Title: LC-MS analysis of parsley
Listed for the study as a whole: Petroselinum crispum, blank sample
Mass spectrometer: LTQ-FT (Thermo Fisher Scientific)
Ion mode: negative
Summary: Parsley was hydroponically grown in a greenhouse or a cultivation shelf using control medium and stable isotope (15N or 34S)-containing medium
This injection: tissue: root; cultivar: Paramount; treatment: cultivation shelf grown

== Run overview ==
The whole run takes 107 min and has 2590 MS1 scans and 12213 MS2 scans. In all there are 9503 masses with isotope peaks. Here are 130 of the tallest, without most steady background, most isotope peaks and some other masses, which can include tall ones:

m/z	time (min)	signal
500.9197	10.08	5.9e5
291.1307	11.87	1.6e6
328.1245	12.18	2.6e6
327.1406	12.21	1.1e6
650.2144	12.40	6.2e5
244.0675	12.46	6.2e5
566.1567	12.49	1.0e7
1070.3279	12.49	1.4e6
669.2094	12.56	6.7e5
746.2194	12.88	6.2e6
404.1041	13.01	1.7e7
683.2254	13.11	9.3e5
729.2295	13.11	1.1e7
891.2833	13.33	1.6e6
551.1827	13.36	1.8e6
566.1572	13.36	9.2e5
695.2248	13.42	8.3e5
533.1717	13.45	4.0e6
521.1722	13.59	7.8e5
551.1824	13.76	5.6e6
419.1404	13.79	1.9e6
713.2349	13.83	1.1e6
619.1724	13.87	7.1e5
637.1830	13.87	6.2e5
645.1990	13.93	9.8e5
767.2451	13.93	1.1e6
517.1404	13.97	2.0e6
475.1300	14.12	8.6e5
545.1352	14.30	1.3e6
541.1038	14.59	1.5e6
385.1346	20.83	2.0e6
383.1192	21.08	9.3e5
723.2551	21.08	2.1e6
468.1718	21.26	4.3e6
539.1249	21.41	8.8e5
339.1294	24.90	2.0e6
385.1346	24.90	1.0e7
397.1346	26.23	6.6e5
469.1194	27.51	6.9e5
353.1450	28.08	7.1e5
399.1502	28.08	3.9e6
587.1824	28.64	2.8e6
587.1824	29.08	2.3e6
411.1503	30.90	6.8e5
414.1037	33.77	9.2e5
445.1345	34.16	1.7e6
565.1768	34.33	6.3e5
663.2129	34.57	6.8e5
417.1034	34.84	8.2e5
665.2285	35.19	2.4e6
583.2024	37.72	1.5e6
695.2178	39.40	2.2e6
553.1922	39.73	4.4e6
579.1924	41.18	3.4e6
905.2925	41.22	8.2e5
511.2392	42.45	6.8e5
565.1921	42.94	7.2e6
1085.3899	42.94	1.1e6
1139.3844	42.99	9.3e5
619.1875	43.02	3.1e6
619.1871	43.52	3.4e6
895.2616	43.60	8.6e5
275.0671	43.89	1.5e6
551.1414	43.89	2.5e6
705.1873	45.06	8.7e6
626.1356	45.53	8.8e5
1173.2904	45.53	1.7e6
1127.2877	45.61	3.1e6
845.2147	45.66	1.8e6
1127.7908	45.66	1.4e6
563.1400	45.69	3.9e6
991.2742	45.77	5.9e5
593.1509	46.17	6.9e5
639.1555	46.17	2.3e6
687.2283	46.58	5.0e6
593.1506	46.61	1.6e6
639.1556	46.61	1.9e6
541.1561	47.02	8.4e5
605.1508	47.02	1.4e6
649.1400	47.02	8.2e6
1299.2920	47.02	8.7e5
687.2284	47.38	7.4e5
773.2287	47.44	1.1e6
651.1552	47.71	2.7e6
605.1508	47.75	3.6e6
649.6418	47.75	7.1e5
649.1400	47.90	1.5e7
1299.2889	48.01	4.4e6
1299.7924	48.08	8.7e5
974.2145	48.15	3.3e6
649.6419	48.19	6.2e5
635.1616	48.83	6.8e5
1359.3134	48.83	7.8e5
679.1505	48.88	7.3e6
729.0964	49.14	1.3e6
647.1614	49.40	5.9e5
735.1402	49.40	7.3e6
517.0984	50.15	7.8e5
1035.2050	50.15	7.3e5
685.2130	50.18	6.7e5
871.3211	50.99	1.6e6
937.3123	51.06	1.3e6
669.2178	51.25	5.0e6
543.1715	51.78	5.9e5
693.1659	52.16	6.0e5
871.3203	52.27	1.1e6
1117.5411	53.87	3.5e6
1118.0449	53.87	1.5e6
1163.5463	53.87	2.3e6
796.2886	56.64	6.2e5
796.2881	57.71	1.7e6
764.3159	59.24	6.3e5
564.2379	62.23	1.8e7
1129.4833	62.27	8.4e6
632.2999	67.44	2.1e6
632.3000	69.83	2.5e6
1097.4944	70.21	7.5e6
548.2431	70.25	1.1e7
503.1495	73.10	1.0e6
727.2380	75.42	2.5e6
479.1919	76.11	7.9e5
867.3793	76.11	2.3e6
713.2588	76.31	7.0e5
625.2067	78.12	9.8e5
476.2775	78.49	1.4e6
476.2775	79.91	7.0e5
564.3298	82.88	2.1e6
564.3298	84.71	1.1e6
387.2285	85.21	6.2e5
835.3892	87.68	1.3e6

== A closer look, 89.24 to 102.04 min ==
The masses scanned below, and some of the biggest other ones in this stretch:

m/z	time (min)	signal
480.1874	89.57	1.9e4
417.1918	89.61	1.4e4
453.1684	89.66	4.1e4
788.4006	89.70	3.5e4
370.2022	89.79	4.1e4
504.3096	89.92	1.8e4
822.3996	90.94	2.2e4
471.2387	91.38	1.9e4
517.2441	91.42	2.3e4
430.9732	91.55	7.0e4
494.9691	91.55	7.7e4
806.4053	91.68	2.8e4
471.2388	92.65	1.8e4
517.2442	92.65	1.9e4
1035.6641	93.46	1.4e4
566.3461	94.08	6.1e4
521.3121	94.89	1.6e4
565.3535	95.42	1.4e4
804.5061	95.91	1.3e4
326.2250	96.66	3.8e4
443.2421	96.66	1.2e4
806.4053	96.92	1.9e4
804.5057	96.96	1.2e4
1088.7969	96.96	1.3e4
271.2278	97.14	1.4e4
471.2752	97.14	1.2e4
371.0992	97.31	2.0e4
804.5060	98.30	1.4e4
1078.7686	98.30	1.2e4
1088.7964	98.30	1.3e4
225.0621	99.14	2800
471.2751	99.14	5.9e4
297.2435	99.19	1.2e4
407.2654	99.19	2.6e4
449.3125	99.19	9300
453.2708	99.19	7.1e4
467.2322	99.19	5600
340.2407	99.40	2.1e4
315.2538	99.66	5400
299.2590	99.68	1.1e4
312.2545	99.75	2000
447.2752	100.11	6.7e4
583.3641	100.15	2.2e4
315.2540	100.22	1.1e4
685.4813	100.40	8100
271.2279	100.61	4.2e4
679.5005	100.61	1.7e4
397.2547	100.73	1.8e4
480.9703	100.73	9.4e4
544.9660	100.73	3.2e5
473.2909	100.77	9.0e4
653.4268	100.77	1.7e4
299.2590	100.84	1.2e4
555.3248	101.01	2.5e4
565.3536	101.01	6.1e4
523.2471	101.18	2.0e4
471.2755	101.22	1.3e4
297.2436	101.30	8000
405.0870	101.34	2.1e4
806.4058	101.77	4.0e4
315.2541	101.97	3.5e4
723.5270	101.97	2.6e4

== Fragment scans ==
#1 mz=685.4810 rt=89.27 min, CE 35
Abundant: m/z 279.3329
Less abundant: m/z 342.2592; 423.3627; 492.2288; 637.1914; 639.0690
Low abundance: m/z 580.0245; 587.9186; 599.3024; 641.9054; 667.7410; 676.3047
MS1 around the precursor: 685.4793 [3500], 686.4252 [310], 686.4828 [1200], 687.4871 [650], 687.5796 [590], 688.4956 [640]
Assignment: Ion formula probably C38H70O8P-. Some main peaks are unassigned, so the spectrum may be mixed.

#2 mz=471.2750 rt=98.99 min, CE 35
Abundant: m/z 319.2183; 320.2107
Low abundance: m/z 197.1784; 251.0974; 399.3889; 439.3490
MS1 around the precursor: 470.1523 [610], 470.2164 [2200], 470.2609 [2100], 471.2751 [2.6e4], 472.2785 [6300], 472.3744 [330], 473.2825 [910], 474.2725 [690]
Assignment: Ion formula probably C28H39O6-. This scan alone may not settle the call. Some main peaks are unassigned, so the spectrum may be mixed.

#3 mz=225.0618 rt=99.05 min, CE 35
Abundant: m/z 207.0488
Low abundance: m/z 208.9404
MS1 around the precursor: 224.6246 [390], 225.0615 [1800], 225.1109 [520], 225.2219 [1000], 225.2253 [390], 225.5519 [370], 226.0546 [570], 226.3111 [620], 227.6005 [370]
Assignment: Ion formula probably C7H13O8-. The spectrum may be mixed.

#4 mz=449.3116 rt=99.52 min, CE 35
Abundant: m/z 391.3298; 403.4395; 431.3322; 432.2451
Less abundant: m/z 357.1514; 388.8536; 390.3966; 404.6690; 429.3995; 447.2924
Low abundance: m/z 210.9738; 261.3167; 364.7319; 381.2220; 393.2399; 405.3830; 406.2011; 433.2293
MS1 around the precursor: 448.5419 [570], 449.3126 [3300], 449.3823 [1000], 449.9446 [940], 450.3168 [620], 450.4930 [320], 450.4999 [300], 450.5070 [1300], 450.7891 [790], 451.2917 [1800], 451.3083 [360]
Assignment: Ion formula probably C23H45O8-. This scan alone may not settle the call. Some main peaks are unassigned, so the spectrum may be mixed.

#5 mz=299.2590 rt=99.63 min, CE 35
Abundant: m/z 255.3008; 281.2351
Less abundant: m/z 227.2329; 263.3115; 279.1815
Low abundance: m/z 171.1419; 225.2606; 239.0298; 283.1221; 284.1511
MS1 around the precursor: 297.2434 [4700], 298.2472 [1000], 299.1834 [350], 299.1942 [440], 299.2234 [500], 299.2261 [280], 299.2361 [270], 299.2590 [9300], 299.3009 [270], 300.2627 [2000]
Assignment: Ion formula probably C18H35O3-. Some main peaks are unassigned, so the spectrum may be mixed.

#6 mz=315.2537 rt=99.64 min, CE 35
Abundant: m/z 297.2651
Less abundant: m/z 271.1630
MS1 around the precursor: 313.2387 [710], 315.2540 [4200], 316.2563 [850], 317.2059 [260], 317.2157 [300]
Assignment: Ion formula probably C18H35O4-. Some main peaks are unassigned, so the spectrum may be mixed.

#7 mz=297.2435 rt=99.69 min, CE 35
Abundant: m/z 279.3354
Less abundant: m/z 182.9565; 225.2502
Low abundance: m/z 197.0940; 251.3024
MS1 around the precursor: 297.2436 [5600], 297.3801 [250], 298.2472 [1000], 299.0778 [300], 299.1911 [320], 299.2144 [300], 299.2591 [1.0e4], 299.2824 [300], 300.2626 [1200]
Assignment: Ion formula probably C18H33O3-. Some main peaks are unassigned, so the spectrum may be mixed.

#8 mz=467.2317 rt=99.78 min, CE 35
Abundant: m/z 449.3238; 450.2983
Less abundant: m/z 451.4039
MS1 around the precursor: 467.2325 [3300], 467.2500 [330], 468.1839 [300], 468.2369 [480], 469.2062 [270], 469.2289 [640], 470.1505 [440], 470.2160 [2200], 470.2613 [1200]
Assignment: Ion formula probably C21H39O9S-. Some main peaks are unassigned, so the spectrum may be mixed.

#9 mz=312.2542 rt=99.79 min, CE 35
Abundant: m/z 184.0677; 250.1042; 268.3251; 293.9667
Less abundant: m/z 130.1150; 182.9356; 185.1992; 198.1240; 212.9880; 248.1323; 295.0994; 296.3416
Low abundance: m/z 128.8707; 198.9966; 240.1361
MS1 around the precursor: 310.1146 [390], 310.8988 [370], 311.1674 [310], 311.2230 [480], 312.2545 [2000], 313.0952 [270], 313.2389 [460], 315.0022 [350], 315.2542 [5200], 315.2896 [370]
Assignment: Ion formula probably C18H34NO3-. Some main peaks are unassigned, so the spectrum may be mixed.

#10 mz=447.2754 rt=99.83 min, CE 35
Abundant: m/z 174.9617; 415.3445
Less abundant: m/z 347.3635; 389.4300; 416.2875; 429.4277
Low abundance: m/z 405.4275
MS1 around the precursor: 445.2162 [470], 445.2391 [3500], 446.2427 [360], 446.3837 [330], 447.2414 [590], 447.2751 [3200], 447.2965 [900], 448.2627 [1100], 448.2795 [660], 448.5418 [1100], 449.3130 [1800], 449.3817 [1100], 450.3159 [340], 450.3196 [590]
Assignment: The ion is C26H39O6-. This scan alone may not settle the call. Some main peaks are unassigned, so the spectrum may be mixed.

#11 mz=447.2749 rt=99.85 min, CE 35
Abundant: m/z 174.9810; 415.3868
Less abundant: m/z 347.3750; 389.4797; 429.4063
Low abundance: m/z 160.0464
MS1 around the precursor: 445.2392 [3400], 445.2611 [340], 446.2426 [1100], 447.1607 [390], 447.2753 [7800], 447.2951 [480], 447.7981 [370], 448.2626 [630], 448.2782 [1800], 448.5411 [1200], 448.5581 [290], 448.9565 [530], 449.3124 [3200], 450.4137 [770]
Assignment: The ion is C26H39O6-. This scan alone may not settle the call. Some main peaks are unassigned, so the spectrum may be mixed.

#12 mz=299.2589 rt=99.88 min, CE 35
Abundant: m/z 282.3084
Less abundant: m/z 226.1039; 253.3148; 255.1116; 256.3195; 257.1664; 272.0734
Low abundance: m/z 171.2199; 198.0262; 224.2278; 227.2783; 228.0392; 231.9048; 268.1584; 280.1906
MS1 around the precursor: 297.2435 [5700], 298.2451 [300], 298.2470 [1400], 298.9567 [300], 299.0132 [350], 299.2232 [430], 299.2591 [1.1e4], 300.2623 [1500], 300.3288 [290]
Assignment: Ion formula probably C18H35O3-. Some main peaks are unassigned, so the spectrum may be mixed.

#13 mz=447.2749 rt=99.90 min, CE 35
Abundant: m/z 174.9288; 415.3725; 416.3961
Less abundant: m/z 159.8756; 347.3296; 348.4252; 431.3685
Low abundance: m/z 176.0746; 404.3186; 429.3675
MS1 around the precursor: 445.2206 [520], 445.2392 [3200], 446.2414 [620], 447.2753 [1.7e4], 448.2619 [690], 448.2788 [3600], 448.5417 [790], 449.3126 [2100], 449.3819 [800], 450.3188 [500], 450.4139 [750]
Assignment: The ion is C26H39O6-. This scan alone may not settle the call. Some main peaks are unassigned, so the spectrum may be mixed.

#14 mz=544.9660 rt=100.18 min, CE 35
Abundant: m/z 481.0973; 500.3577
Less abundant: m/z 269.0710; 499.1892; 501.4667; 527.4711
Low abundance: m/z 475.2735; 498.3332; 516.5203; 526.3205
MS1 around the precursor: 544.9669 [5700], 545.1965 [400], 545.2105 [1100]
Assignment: Reads as inorganic or metal-containing ion. This scan alone may not settle the call.

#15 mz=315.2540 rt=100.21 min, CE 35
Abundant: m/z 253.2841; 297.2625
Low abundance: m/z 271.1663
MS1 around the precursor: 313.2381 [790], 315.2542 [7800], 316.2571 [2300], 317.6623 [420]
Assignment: Ion formula probably C18H35O4-. Some main peaks are unassigned, so the spectrum may be mixed.

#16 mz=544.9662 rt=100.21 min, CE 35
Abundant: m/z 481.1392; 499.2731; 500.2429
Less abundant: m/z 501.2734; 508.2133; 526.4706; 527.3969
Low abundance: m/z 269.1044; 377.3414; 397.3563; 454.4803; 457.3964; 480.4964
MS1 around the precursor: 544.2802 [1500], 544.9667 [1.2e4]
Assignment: Reads as inorganic or metal-containing ion. This scan alone may not settle the call.

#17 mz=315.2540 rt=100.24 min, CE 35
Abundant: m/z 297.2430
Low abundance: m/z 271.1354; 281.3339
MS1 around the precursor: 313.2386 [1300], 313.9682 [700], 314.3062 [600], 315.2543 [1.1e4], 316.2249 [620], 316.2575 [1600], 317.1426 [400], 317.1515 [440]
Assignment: C18H35O4-; most likely C18H36O4 as [M-H]-. No structure assigned.
Possible structures for C18H36O4 [M-H]- (probability): 0.29 9,10-Dihydroxystearic acid, CCCCCCCCC(O)C(O)CCCCCCCC(=O)O; 0.09 9,18-dihydroxyoctadecanoic acid, O=C(O)CCCCCCCC(O)CCCCCCCCCO; 0.08 10,18-dihydroxyoctadecanoic acid, O=C(O)CCCCCCCCC(O)CCCCCCCCO; 0.06 12,18-dihydroxyoctadecanoate, O=C(O)CCCCCCCCCCC(O)CCCCCCO; 0.48 none of these
Assigned peaks: 297.2430 C18H33O3- loss of H2O

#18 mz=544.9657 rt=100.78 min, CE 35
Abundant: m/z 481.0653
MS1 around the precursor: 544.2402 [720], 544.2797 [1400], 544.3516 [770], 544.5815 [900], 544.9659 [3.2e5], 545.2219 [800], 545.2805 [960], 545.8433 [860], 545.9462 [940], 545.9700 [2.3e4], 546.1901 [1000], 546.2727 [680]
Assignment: Reads as inorganic or metal-containing ion. This scan alone may not settle the call.

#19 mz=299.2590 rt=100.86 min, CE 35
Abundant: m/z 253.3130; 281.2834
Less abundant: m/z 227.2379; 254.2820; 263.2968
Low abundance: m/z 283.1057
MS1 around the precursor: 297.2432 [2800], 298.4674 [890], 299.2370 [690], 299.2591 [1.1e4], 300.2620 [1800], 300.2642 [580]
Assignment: Ion formula probably C18H35O3-. Some main peaks are unassigned, so the spectrum may be mixed.

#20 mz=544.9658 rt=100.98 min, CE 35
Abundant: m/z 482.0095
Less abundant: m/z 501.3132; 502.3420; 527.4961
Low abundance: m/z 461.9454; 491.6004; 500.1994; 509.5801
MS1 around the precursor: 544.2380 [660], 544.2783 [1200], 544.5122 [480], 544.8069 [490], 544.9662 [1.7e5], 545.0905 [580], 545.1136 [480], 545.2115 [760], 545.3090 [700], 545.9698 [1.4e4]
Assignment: Reads as inorganic or metal-containing ion. This scan alone may not settle the call.

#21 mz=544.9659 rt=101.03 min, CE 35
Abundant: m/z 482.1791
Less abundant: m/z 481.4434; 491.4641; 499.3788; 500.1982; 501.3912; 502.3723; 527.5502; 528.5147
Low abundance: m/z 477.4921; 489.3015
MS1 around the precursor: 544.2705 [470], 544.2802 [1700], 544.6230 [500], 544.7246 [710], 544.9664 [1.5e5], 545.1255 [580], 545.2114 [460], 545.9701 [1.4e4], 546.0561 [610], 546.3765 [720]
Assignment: Reads as inorganic or metal-containing ion. This scan alone may not settle the call.

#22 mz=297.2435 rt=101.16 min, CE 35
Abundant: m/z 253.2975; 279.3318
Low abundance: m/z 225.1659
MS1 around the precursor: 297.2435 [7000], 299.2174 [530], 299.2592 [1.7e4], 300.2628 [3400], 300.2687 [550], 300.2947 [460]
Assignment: Ion formula probably C18H33O3-. This scan alone may not settle the call. Some main peaks are unassigned, so the spectrum may be mixed.

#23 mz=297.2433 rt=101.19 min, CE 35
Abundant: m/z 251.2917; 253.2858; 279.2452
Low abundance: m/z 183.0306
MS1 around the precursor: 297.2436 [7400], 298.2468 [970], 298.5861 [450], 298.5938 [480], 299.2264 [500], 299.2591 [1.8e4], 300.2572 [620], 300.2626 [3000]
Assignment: Ion formula probably C18H33O3-. Some main peaks are unassigned, so the spectrum may be mixed.

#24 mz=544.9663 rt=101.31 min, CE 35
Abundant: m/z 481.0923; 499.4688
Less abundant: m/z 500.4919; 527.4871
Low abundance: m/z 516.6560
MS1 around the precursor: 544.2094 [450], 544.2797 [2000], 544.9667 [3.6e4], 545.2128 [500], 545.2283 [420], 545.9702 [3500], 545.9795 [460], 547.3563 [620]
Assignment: Reads as inorganic or metal-containing ion. This scan alone may not settle the call.

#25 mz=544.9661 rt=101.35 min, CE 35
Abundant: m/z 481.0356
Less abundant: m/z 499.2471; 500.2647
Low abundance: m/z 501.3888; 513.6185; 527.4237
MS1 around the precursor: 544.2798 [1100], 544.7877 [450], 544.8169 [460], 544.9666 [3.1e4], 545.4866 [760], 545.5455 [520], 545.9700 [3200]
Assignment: Reads as inorganic or metal-containing ion. This scan alone may not settle the call.

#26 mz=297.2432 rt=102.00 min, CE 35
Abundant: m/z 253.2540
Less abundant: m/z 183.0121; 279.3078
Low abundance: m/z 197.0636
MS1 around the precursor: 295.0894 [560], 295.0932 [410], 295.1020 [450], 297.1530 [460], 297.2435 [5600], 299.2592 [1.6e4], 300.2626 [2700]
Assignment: C18H33O3-; most likely C18H34O3 as [M-H]-. No structure assigned.
Possible structures for C18H34O3 [M-H]- (probability): 0.13 10-Oxooctadecanoic acid, CCCCCCCCC(=O)CCCCCCCCC(=O)O; 0.05 4-Oxooctadecanoic acid, CCCCCCCCCCCCCCC(=O)CCC(=O)O; 0.04 3-oxooctadecanoic acid, CCCCCCCCCCCCCCCC(=O)CC(=O)O; 0.04 12-Oxooctadecanoic acid, CCCCCCC(=O)CCCCCCCCCCC(=O)O; 0.74 none of these
Assigned peaks: 253.2540 C17H33O- loss of CO2

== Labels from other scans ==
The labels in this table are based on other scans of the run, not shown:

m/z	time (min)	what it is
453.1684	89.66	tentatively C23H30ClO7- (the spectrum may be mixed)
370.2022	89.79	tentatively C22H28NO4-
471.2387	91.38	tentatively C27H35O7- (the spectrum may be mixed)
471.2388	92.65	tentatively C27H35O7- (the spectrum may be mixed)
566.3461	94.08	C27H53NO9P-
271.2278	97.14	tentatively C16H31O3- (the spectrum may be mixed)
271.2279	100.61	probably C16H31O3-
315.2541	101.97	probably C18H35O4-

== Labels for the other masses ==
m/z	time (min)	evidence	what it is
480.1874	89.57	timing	probably [M+NO3]- of the molecule that gives 453.1684 (tentatively C23H30O7)
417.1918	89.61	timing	probably [M-H]- of the molecule that gives 453.1684 (tentatively C23H30O7)
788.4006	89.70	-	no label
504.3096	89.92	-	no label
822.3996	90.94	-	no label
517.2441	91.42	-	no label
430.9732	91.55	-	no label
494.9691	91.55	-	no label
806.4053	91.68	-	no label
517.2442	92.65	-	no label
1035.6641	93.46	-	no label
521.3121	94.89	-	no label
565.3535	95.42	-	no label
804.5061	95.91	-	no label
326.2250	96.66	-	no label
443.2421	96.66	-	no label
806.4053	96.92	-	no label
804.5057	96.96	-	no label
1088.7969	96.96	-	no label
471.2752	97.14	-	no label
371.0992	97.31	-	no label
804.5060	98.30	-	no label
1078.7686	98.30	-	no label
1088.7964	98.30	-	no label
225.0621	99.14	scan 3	tentatively C7H13O8- (the spectrum may be mixed)
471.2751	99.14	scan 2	tentatively C28H39O6- (the spectrum may be mixed)
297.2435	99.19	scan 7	tentatively C18H33O3- (the spectrum may be mixed)
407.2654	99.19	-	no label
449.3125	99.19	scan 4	tentatively C23H45O8- (the spectrum may be mixed)
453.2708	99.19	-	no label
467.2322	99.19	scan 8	tentatively C21H39O9S- (the spectrum may be mixed)
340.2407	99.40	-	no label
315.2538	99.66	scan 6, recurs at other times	tentatively C18H35O4- (the spectrum may be mixed) (perhaps background, or a peak's tail)
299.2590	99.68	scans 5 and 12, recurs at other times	tentatively C18H35O3- (the spectrum may be mixed) (perhaps background, or a peak's tail)
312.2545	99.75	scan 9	tentatively C18H34NO3- (the spectrum may be mixed)
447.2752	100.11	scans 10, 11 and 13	probably C26H39O6- (the spectrum may be mixed)
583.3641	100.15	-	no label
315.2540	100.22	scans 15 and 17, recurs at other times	probably C18H36O4 [M-H]- (perhaps background, or a peak's tail)
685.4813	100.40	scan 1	tentatively C38H70O8P- (the spectrum may be mixed)
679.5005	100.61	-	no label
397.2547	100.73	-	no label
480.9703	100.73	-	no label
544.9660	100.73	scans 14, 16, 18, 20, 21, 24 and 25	probably an inorganic or metal-containing ion
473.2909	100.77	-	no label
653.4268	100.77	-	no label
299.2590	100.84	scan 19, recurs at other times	tentatively C18H35O3- (the spectrum may be mixed) (perhaps background, or a peak's tail)
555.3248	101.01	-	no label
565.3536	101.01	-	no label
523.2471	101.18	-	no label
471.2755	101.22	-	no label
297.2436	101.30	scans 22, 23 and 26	probably C18H34O3 [M-H]-
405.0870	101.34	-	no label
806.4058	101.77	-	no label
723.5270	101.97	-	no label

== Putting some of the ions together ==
- At 89.66 min, 3 masses probably come from one molecule, C23H30O7: 453.1684 [M+Cl]-, 417.1918 [M-H]- and 480.1874 [M+NO3]-.